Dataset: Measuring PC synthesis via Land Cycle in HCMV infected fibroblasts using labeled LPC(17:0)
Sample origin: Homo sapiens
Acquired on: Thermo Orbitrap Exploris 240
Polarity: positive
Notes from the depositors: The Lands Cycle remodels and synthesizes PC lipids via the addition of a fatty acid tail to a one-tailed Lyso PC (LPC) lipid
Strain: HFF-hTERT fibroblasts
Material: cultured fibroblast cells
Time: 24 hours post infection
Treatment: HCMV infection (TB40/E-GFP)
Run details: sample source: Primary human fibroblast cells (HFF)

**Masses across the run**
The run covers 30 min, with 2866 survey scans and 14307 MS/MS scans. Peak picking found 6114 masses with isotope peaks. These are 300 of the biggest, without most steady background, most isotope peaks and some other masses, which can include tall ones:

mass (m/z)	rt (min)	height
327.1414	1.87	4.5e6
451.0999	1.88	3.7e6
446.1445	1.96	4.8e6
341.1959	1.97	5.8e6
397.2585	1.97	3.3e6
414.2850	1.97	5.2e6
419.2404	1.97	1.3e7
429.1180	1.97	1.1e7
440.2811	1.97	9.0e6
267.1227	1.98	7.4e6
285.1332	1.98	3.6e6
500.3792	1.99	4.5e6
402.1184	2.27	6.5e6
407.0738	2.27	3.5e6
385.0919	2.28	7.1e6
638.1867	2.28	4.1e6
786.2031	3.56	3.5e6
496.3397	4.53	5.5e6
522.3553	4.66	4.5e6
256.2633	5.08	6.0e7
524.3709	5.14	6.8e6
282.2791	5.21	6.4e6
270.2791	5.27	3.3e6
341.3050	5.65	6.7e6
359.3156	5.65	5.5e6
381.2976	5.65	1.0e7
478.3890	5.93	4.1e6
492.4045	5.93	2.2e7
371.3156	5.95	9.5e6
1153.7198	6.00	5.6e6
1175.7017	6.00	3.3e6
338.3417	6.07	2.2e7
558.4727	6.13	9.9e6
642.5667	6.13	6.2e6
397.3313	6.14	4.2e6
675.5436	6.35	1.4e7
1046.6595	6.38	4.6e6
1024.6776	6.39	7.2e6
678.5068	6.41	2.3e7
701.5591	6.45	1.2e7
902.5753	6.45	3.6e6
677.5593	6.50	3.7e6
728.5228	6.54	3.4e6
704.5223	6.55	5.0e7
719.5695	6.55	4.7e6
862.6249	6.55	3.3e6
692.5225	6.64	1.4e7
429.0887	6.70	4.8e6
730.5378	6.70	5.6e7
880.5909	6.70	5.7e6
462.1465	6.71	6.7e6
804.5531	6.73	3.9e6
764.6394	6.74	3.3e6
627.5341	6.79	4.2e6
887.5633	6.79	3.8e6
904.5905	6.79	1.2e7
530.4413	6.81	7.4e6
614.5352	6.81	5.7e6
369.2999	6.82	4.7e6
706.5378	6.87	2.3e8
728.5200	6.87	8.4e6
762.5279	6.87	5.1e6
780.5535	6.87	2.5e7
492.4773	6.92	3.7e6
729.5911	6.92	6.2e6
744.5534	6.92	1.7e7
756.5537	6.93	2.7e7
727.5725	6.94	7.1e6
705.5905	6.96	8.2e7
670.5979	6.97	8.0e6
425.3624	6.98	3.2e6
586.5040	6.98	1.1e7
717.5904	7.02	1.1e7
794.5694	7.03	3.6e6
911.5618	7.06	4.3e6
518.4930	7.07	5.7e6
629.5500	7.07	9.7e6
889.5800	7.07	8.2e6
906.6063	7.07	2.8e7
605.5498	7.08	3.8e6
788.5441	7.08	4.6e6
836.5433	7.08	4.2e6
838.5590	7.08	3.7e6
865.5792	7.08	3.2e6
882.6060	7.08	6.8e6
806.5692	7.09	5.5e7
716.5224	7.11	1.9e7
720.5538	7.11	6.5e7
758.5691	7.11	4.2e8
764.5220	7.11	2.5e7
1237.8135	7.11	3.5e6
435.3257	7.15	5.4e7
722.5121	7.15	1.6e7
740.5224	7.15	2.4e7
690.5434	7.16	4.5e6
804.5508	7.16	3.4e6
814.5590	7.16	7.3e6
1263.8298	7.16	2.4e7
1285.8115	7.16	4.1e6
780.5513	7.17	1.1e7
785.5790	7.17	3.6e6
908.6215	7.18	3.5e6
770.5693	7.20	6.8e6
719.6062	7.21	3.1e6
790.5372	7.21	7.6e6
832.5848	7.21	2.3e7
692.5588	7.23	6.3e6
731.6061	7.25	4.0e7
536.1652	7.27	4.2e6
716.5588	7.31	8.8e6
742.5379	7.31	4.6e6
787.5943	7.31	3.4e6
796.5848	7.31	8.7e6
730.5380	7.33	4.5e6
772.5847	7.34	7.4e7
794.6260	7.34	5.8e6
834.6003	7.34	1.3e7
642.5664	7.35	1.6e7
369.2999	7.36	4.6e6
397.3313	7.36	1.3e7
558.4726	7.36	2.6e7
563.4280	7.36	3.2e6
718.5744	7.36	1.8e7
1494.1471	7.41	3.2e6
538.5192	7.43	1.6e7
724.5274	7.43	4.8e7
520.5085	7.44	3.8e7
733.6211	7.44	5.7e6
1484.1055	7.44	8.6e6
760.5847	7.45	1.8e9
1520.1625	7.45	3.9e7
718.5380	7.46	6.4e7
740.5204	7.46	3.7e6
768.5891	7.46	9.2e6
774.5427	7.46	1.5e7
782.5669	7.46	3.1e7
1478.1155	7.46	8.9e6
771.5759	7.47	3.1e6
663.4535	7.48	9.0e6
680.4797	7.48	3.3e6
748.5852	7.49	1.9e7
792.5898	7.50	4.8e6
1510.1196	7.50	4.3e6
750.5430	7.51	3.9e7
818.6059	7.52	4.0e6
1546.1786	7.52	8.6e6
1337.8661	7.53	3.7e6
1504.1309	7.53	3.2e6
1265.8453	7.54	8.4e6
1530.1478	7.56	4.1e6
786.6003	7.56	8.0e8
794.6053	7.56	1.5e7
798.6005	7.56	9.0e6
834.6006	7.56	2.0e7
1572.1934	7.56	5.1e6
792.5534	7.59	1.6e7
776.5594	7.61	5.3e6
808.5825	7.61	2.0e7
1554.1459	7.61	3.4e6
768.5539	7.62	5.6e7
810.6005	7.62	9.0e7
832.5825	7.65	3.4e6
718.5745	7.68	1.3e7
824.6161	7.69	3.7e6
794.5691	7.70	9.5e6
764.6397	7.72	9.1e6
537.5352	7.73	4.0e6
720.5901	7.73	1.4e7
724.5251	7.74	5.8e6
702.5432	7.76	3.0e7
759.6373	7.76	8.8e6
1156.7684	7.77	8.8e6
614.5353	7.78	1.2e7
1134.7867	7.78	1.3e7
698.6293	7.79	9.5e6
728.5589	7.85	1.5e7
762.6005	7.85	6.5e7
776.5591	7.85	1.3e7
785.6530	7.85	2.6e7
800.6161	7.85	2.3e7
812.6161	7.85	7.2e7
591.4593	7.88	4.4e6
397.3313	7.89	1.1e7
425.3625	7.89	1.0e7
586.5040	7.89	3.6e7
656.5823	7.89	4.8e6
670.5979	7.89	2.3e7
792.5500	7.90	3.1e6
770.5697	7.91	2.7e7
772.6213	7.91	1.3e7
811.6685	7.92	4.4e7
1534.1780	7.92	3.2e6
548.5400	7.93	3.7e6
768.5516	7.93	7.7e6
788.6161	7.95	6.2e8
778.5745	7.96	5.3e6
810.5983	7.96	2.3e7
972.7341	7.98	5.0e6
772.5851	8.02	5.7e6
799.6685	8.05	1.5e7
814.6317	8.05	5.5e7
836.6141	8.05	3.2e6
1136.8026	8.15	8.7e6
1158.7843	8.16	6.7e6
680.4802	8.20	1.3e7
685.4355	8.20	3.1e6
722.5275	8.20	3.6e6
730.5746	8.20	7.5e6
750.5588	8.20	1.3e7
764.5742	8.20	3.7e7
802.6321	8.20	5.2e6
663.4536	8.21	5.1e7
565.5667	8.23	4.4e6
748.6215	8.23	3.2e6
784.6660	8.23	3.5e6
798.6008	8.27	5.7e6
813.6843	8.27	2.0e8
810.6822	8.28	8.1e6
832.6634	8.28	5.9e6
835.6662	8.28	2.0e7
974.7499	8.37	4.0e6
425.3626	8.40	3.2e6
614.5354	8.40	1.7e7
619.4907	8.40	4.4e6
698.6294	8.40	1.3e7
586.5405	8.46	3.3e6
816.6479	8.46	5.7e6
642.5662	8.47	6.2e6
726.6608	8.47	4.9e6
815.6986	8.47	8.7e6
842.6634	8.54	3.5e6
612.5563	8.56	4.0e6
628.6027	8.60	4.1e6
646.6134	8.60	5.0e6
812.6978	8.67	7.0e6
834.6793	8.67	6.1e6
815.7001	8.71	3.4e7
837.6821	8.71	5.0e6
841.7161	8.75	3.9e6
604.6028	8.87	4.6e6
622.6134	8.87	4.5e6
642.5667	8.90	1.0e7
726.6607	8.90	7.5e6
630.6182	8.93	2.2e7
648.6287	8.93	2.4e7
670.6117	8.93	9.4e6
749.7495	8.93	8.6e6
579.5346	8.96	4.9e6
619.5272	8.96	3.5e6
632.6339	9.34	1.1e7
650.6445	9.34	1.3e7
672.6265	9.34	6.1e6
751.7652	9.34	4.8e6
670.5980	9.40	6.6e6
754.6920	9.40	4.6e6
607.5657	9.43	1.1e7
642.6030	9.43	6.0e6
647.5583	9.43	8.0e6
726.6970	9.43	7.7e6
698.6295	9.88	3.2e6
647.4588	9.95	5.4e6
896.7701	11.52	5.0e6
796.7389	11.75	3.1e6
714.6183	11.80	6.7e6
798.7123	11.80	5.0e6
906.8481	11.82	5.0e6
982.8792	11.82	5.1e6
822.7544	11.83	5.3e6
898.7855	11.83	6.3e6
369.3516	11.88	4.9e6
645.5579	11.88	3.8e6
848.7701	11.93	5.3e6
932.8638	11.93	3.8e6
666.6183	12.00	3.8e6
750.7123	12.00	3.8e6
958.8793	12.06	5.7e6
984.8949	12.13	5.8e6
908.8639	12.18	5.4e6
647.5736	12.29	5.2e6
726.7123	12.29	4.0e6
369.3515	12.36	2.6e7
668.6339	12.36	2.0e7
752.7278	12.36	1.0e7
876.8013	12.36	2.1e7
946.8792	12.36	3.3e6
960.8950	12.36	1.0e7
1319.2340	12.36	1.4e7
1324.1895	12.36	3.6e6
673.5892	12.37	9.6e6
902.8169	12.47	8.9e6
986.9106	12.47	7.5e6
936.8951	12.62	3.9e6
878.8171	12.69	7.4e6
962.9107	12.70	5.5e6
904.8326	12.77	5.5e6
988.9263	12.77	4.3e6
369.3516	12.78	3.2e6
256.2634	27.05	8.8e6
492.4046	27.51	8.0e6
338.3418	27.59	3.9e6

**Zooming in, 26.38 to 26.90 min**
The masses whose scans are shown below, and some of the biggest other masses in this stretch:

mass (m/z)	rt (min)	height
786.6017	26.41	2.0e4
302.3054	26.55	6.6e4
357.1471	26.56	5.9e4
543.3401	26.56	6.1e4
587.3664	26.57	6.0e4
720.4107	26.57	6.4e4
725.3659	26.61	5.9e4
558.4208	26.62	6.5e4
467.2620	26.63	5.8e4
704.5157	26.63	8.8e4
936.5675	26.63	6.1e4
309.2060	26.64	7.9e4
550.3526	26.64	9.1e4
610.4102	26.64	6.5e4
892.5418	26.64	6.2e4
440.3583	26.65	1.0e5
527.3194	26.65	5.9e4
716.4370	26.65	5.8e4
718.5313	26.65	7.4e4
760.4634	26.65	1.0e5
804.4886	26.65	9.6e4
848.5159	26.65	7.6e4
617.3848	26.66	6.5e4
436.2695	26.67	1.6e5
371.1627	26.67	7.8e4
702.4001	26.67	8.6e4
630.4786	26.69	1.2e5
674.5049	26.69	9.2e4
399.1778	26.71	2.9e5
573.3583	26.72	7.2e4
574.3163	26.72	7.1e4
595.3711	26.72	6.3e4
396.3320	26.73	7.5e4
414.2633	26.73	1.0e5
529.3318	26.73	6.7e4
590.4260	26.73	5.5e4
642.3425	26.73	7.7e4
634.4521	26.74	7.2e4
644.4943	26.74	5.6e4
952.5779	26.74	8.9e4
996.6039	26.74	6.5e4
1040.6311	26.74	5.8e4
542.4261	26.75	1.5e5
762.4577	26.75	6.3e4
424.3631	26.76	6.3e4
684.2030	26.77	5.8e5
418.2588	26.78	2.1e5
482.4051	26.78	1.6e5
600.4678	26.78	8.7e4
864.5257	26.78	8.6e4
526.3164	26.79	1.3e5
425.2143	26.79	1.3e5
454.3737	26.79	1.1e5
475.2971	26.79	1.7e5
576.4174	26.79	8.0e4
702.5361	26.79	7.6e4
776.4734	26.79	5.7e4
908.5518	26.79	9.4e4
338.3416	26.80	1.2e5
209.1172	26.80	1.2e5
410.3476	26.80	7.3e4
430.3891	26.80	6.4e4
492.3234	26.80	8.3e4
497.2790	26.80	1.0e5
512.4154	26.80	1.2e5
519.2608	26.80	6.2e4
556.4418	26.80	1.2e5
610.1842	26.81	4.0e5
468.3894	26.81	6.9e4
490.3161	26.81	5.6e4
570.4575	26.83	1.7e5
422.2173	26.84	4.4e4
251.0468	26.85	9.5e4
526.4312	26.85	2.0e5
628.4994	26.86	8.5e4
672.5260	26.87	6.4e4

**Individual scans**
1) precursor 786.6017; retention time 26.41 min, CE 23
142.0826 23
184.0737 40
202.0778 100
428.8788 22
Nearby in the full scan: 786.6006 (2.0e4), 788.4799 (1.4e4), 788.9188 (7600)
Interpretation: Best ion formula, uncertain: C44H85NO8P+.
Fragment ions: 184.0737 C5H15NO4P+

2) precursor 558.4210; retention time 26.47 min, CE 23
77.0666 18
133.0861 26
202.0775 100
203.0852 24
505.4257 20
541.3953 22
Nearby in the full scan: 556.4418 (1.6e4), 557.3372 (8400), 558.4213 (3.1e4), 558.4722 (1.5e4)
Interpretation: Mass differences fit NH3 to 541.3953.

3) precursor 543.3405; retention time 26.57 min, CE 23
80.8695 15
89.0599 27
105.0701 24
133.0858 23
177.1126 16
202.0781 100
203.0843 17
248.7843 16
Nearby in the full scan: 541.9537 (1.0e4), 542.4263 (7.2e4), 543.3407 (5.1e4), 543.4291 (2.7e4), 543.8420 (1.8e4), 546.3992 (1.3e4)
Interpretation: Unknown.

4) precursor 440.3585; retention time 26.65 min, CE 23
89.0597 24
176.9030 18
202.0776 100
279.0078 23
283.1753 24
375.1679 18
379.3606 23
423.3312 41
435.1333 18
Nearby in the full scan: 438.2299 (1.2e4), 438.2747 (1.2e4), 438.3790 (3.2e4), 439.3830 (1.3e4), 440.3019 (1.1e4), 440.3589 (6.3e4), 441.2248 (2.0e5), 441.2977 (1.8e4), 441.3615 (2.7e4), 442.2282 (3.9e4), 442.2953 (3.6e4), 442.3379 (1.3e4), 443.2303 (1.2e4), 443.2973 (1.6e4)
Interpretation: Best ion formula, uncertain: C22H50NO7+. This scan alone may not settle the call.

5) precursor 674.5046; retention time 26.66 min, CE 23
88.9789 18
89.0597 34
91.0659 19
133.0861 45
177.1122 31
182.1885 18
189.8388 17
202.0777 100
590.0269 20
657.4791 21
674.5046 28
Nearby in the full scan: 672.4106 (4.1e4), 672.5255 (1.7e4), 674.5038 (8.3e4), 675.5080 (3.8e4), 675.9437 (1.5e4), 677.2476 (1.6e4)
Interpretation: Likely formula C33H68O12 ([M+NH4]+, ion C33H72NO12+). Likely class: Organooxygen compounds. This scan alone may not settle the call.
Fragment ions: 89.0597 C4H9O2+ | 133.0861 C6H13O3+ | 177.1122 C8H17O4+ | 657.4791 C33H69O12+ (loss of NH3) | 674.5046 C33H72NO12+ (precursor)
Possible structures for C33H68O12 [M+NH4]+ (probability): 46% CCCCCCCCCCCOCCOCCOCCOCCOCCOCCOCCOCCOCCOCCOCCO | 54% something else

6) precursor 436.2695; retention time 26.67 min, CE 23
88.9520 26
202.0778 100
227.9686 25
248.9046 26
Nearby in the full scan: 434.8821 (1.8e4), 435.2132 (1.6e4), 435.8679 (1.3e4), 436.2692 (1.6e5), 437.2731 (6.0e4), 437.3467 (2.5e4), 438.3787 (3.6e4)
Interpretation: Best ion formula, uncertain: C24H38NO6+.

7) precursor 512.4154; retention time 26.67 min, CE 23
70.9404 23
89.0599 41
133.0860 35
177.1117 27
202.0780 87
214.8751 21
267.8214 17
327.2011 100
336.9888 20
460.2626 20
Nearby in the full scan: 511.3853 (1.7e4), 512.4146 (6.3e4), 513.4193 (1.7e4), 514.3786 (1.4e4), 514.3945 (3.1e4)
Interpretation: Likely formula C26H54O8 ([M+NH4]+, ion C26H58NO8+).
Fragment ions: 89.0599 C4H9O2+ | 133.0860 C6H13O3+ | 177.1117 C8H17O4+ | 327.2011 C14H31O8+
Possible structures for C26H54O8 [M+NH4]+ (probability): 46% Dodecylheptaglycol, CCCCCCCCCCCCOCCOCCOCCOCCOCCOCCOCCO | 3% CCCCCCOCCOCCOCCOCCOCCOCCOCCOCCCCCC | 51% something else

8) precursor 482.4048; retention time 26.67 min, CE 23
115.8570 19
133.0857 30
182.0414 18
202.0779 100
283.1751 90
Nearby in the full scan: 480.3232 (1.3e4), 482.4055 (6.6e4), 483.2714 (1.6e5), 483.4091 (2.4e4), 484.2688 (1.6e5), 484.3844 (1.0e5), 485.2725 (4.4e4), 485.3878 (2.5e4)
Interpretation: Composition C25H56NO7+; not identified further. This scan alone may not settle the call.

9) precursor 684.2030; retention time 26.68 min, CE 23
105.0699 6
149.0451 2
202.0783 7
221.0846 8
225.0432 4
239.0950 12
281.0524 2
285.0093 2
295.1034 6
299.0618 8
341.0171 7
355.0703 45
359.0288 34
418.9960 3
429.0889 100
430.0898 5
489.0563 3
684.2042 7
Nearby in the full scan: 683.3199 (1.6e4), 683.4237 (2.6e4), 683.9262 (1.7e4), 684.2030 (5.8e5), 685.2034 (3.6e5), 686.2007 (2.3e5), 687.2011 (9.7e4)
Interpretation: Reads as siloxane background ion.

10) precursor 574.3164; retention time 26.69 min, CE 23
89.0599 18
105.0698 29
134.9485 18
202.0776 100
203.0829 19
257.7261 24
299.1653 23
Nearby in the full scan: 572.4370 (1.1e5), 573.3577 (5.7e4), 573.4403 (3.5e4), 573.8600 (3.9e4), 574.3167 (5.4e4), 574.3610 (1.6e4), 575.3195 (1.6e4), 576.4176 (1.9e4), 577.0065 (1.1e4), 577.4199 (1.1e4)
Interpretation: Unknown. The spectrum may be mixed.

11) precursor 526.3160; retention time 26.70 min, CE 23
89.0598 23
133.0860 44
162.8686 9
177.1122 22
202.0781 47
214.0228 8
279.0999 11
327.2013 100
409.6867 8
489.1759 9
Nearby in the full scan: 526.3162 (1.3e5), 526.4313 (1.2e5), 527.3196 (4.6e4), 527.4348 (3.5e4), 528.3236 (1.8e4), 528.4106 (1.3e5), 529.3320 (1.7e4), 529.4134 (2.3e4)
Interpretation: Unassigned.

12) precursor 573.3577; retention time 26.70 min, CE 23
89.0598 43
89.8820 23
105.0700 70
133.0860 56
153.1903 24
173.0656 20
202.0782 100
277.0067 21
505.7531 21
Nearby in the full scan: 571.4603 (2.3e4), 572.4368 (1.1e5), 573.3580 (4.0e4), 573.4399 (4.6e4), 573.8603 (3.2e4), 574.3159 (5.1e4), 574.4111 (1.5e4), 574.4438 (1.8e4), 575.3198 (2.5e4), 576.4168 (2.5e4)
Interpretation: No annotation. The spectrum may be mixed.

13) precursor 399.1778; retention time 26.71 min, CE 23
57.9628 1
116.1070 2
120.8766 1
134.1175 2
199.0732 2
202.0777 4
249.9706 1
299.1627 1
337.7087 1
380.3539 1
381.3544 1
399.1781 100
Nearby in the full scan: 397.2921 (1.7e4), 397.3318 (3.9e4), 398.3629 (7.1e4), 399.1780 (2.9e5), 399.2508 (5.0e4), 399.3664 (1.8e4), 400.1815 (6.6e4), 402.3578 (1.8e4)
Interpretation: No confident match or formula.

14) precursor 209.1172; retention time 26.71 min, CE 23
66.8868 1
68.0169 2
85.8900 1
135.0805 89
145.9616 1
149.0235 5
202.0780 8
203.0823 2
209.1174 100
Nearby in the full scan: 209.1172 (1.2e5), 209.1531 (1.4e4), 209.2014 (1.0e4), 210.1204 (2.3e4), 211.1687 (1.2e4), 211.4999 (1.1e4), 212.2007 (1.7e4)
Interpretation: Likely formula C12H16O3 ([M+H]+, ion C12H17O3+). This scan alone may not settle the call.
Fragment ions: 135.0805 C9H11O+ (loss of C3H6O2) | 209.1174 C12H17O3+ (precursor)

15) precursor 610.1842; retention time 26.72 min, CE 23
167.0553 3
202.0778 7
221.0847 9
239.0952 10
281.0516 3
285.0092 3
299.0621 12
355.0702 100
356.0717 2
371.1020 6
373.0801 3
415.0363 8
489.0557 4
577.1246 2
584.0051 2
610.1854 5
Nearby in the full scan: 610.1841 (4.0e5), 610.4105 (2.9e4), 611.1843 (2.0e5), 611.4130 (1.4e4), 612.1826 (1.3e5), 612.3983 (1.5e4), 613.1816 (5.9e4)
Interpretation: Reads as siloxane background ion.

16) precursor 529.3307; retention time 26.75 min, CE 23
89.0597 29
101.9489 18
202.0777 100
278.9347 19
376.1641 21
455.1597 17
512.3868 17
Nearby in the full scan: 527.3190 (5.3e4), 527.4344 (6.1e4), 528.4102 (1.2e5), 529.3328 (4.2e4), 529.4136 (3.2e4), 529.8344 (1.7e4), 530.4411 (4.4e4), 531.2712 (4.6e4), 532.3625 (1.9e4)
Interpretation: Candidate ion formulas, none certain: C35H45O4+, score 0.20. The spectrum may be mixed.

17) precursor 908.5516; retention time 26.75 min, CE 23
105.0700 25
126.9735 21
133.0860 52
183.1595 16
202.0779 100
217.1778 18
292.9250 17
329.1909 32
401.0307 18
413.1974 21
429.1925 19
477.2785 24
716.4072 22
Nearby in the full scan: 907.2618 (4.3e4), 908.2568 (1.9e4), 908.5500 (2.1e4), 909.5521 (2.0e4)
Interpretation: No confident match or formula.

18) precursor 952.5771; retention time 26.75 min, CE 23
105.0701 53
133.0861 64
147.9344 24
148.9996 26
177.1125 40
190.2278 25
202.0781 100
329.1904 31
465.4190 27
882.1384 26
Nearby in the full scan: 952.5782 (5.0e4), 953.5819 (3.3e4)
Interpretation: Unassigned.

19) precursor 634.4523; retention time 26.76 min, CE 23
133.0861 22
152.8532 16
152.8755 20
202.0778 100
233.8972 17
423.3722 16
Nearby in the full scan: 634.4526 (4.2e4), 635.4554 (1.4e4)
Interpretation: [M+NH4]+ of C33H60O10; best candidate, uncertain: Nonoxynol-9, CCCCCCCCCc1ccc(OCCOCCOCCOCCOCCOCCOCCOCCOCCO)cc1.
Fragment ions: 133.0861 C6H13O3+
Possible structures for C33H60O10 [M+NH4]+ (probability): 53% Nonoxynol-9, CCCCCCCCCc1ccc(OCCOCCOCCOCCOCCOCCOCCOCCOCCO)cc1 | 47% something else

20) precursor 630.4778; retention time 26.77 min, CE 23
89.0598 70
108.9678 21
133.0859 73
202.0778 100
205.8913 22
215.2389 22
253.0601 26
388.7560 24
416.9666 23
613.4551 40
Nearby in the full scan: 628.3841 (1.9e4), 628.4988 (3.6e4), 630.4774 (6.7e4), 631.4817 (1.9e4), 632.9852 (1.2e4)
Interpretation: Composition C31H68NO11+; not identified further. This scan alone may not settle the call.

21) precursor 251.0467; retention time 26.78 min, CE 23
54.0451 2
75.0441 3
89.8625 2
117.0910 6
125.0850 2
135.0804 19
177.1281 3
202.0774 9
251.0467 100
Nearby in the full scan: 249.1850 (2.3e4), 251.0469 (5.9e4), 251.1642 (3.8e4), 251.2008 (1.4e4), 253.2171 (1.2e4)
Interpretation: Unknown.

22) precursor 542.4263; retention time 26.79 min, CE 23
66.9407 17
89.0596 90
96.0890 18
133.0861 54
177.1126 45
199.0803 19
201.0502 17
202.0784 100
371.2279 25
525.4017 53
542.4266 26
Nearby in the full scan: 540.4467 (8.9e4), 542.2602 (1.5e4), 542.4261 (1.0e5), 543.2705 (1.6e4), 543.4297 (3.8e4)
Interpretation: Composition C27H60NO9+; not identified further. Likely class: Organooxygen compounds.
Fragment ions: 89.0596 C4H9O2+ | 133.0861 C6H13O3+ | 177.1126 C8H17O4+ | 199.0803 C6H15O7+ | 371.2279 C16H35O9+ | 542.4266 C27H60NO9+ (precursor)

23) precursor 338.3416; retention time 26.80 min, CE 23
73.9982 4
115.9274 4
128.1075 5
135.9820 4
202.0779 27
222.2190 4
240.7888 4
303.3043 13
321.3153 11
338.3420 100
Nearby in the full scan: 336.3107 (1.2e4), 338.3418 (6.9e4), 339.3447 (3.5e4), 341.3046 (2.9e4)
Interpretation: Composition C22H44NO+; not identified further. This scan alone may not settle the call.

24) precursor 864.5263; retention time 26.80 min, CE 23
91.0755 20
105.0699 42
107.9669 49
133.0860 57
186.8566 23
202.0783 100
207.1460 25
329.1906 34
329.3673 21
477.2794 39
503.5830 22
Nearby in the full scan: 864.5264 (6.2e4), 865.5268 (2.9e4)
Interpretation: Unassigned.

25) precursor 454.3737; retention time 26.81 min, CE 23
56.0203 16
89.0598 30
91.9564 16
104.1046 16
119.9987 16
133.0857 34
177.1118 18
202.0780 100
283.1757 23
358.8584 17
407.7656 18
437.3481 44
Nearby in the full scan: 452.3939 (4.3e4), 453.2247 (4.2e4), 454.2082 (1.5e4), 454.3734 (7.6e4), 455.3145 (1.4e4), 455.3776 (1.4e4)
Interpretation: Best ion formula, uncertain: C23H52NO7+.

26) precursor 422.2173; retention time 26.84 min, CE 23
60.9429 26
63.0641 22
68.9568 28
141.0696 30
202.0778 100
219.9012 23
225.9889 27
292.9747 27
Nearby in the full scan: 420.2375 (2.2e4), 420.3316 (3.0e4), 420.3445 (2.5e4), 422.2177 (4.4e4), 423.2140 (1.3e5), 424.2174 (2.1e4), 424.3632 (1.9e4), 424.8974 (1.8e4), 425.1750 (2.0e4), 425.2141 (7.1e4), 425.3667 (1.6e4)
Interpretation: Candidate ion formulas, none certain: C22H32NO7+, score 0.14.

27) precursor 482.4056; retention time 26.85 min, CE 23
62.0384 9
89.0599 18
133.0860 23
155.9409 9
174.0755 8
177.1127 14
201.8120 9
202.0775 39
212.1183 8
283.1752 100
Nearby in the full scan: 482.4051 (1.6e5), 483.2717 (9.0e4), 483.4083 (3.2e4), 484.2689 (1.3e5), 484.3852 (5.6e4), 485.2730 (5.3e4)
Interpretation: Likely formula C25H52O7 ([M+NH4]+, ion C25H56NO7+).
Fragment ions: 174.0755 C7H12NO4+ | 283.1752 C12H27O7+
Possible structures for C25H52O7 [M+NH4]+ (probability): 12% CCCCCCCCCCCCCOCCOCCOCCOCCOCCOCCO | 6% CCCCCCCCCCCC(C)OCCOCCOCCOCCOCCOCCO (in silico) | 82% something else

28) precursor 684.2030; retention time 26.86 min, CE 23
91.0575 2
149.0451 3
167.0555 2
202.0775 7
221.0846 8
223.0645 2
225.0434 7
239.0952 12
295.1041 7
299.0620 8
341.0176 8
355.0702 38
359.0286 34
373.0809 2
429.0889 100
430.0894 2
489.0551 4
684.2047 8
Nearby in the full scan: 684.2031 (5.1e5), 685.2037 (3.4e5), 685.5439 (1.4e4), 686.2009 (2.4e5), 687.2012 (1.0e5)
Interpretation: Reads as siloxane background ion.

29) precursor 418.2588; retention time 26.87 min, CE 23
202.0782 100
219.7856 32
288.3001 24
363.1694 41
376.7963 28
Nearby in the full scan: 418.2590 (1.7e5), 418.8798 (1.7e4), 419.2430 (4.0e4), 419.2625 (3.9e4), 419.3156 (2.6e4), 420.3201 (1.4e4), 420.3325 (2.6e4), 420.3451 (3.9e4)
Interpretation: Best ion formula, uncertain: C24H36NO5+.

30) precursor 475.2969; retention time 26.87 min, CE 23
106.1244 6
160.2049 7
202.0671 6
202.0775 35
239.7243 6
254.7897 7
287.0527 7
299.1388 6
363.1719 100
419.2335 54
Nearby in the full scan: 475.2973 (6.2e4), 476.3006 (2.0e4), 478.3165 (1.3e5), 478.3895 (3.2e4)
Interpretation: Likely formula C28H43O4P ([M+H]+, ion C28H44O4P+).
Fragment ions: 363.1719 C20H28O4P+ | 419.2335 C24H36O4P+ (loss of C4H8)
Possible structures for C28H43O4P [M+H]+ (probability): 19% bis(2,4-ditert-butylphenyl) hydrogen phosphate, CC(C)(C)c1ccc(OP(=O)(O)Oc2ccc(C(C)(C)C)cc2C(C)(C)C)c(C(C)(C)C)c1 | 8% CC(C)(C)CC(C)(C)c1ccc(OP(=O)(O)Oc2ccc(C(C)(C)CC(C)(C)C)cc2)cc1 | 3% bis(3,5-ditert-butylphenyl) hydrogen phosphate, CC(C)(C)c1cc(OP(=O)(O)Oc2cc(C(C)(C)C)cc(C(C)(C)C)c2)cc(C(C)(C)C)c1 | 70% something else

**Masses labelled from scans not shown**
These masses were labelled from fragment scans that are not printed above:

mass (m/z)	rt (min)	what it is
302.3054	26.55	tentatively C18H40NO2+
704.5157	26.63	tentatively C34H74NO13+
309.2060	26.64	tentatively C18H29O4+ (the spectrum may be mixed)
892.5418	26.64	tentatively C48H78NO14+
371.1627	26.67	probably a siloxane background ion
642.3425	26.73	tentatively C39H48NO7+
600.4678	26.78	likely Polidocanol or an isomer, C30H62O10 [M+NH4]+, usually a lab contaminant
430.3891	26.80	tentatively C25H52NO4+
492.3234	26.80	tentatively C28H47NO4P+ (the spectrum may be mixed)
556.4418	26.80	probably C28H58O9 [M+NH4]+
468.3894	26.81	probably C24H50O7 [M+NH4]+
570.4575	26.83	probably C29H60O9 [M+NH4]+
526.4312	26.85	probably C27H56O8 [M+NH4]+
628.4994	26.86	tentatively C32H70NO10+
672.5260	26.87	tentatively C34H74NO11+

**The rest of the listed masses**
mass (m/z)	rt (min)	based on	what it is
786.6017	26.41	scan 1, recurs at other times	tentatively C44H85NO8P+ (perhaps background, or a peak's tail)
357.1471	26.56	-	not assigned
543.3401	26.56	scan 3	not assigned
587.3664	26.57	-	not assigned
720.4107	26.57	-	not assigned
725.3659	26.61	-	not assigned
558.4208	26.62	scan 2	not assigned
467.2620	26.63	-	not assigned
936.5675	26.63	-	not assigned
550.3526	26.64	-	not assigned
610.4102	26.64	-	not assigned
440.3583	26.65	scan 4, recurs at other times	tentatively C22H50NO7+ (perhaps background, or a peak's tail)
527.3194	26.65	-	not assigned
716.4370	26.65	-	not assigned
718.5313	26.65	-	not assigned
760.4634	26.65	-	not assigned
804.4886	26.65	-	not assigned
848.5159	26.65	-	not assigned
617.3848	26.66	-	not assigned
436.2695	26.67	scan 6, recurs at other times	tentatively C24H38NO6+ (perhaps background, or a peak's tail)
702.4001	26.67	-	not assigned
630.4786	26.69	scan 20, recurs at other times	probably C31H68NO11+ (perhaps background, or a peak's tail)
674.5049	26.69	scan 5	probably C33H68O12 [M+NH4]+
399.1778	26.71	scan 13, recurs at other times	not assigned (perhaps background, or a peak's tail)
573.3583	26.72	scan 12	not assigned
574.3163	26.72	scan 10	not assigned
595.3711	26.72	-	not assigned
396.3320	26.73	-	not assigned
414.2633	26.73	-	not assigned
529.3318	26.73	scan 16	not assigned
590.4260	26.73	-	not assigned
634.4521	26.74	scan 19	tentatively Nonoxynol-9, C33H60O10 [M+NH4]+, usually a lab contaminant
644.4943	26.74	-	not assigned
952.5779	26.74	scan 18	not assigned
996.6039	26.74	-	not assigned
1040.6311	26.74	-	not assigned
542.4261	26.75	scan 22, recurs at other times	C27H60NO9+ (perhaps background, or a peak's tail)
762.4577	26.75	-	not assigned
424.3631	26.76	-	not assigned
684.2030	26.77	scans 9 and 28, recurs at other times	probably a siloxane background ion (perhaps background, or a peak's tail)
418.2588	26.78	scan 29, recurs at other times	tentatively C24H36NO5+ (perhaps background, or a peak's tail)
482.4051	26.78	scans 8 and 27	probably C25H52O7 [M+NH4]+
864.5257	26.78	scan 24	not assigned
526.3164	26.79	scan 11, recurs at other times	not assigned (perhaps background, or a peak's tail)
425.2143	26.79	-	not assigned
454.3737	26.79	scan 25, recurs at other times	tentatively C23H52NO7+ (perhaps background, or a peak's tail)
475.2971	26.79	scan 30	probably C28H43O4P [M+H]+
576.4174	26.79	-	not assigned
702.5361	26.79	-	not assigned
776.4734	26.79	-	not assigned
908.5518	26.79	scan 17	not assigned
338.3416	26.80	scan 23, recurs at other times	probably C22H44NO+ (perhaps background, or a peak's tail)
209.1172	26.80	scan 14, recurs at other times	probably C12H16O3 [M+H]+ (perhaps background, or a peak's tail)
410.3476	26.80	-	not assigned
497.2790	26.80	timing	probably [M+Na]+ of the molecule that gives 475.2971 (C28H43O4P)
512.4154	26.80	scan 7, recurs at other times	probably C26H54O8 [M+NH4]+ (perhaps background, or a peak's tail)
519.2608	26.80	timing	probably [M+2Na-H]+ of the molecule that gives 475.2971 (C28H43O4P)
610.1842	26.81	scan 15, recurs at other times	probably a siloxane background ion (perhaps background, or a peak's tail)
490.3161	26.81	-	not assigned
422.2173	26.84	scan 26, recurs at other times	not assigned (perhaps background, or a peak's tail)
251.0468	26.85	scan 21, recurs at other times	not assigned (perhaps background, or a peak's tail)

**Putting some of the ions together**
- At 26.79 min, 3 masses probably come from one molecule, C28H43O4P: 475.2971 [M+H]+, 497.2790 [M+Na]+ and 519.2608 [M+2Na-H]+.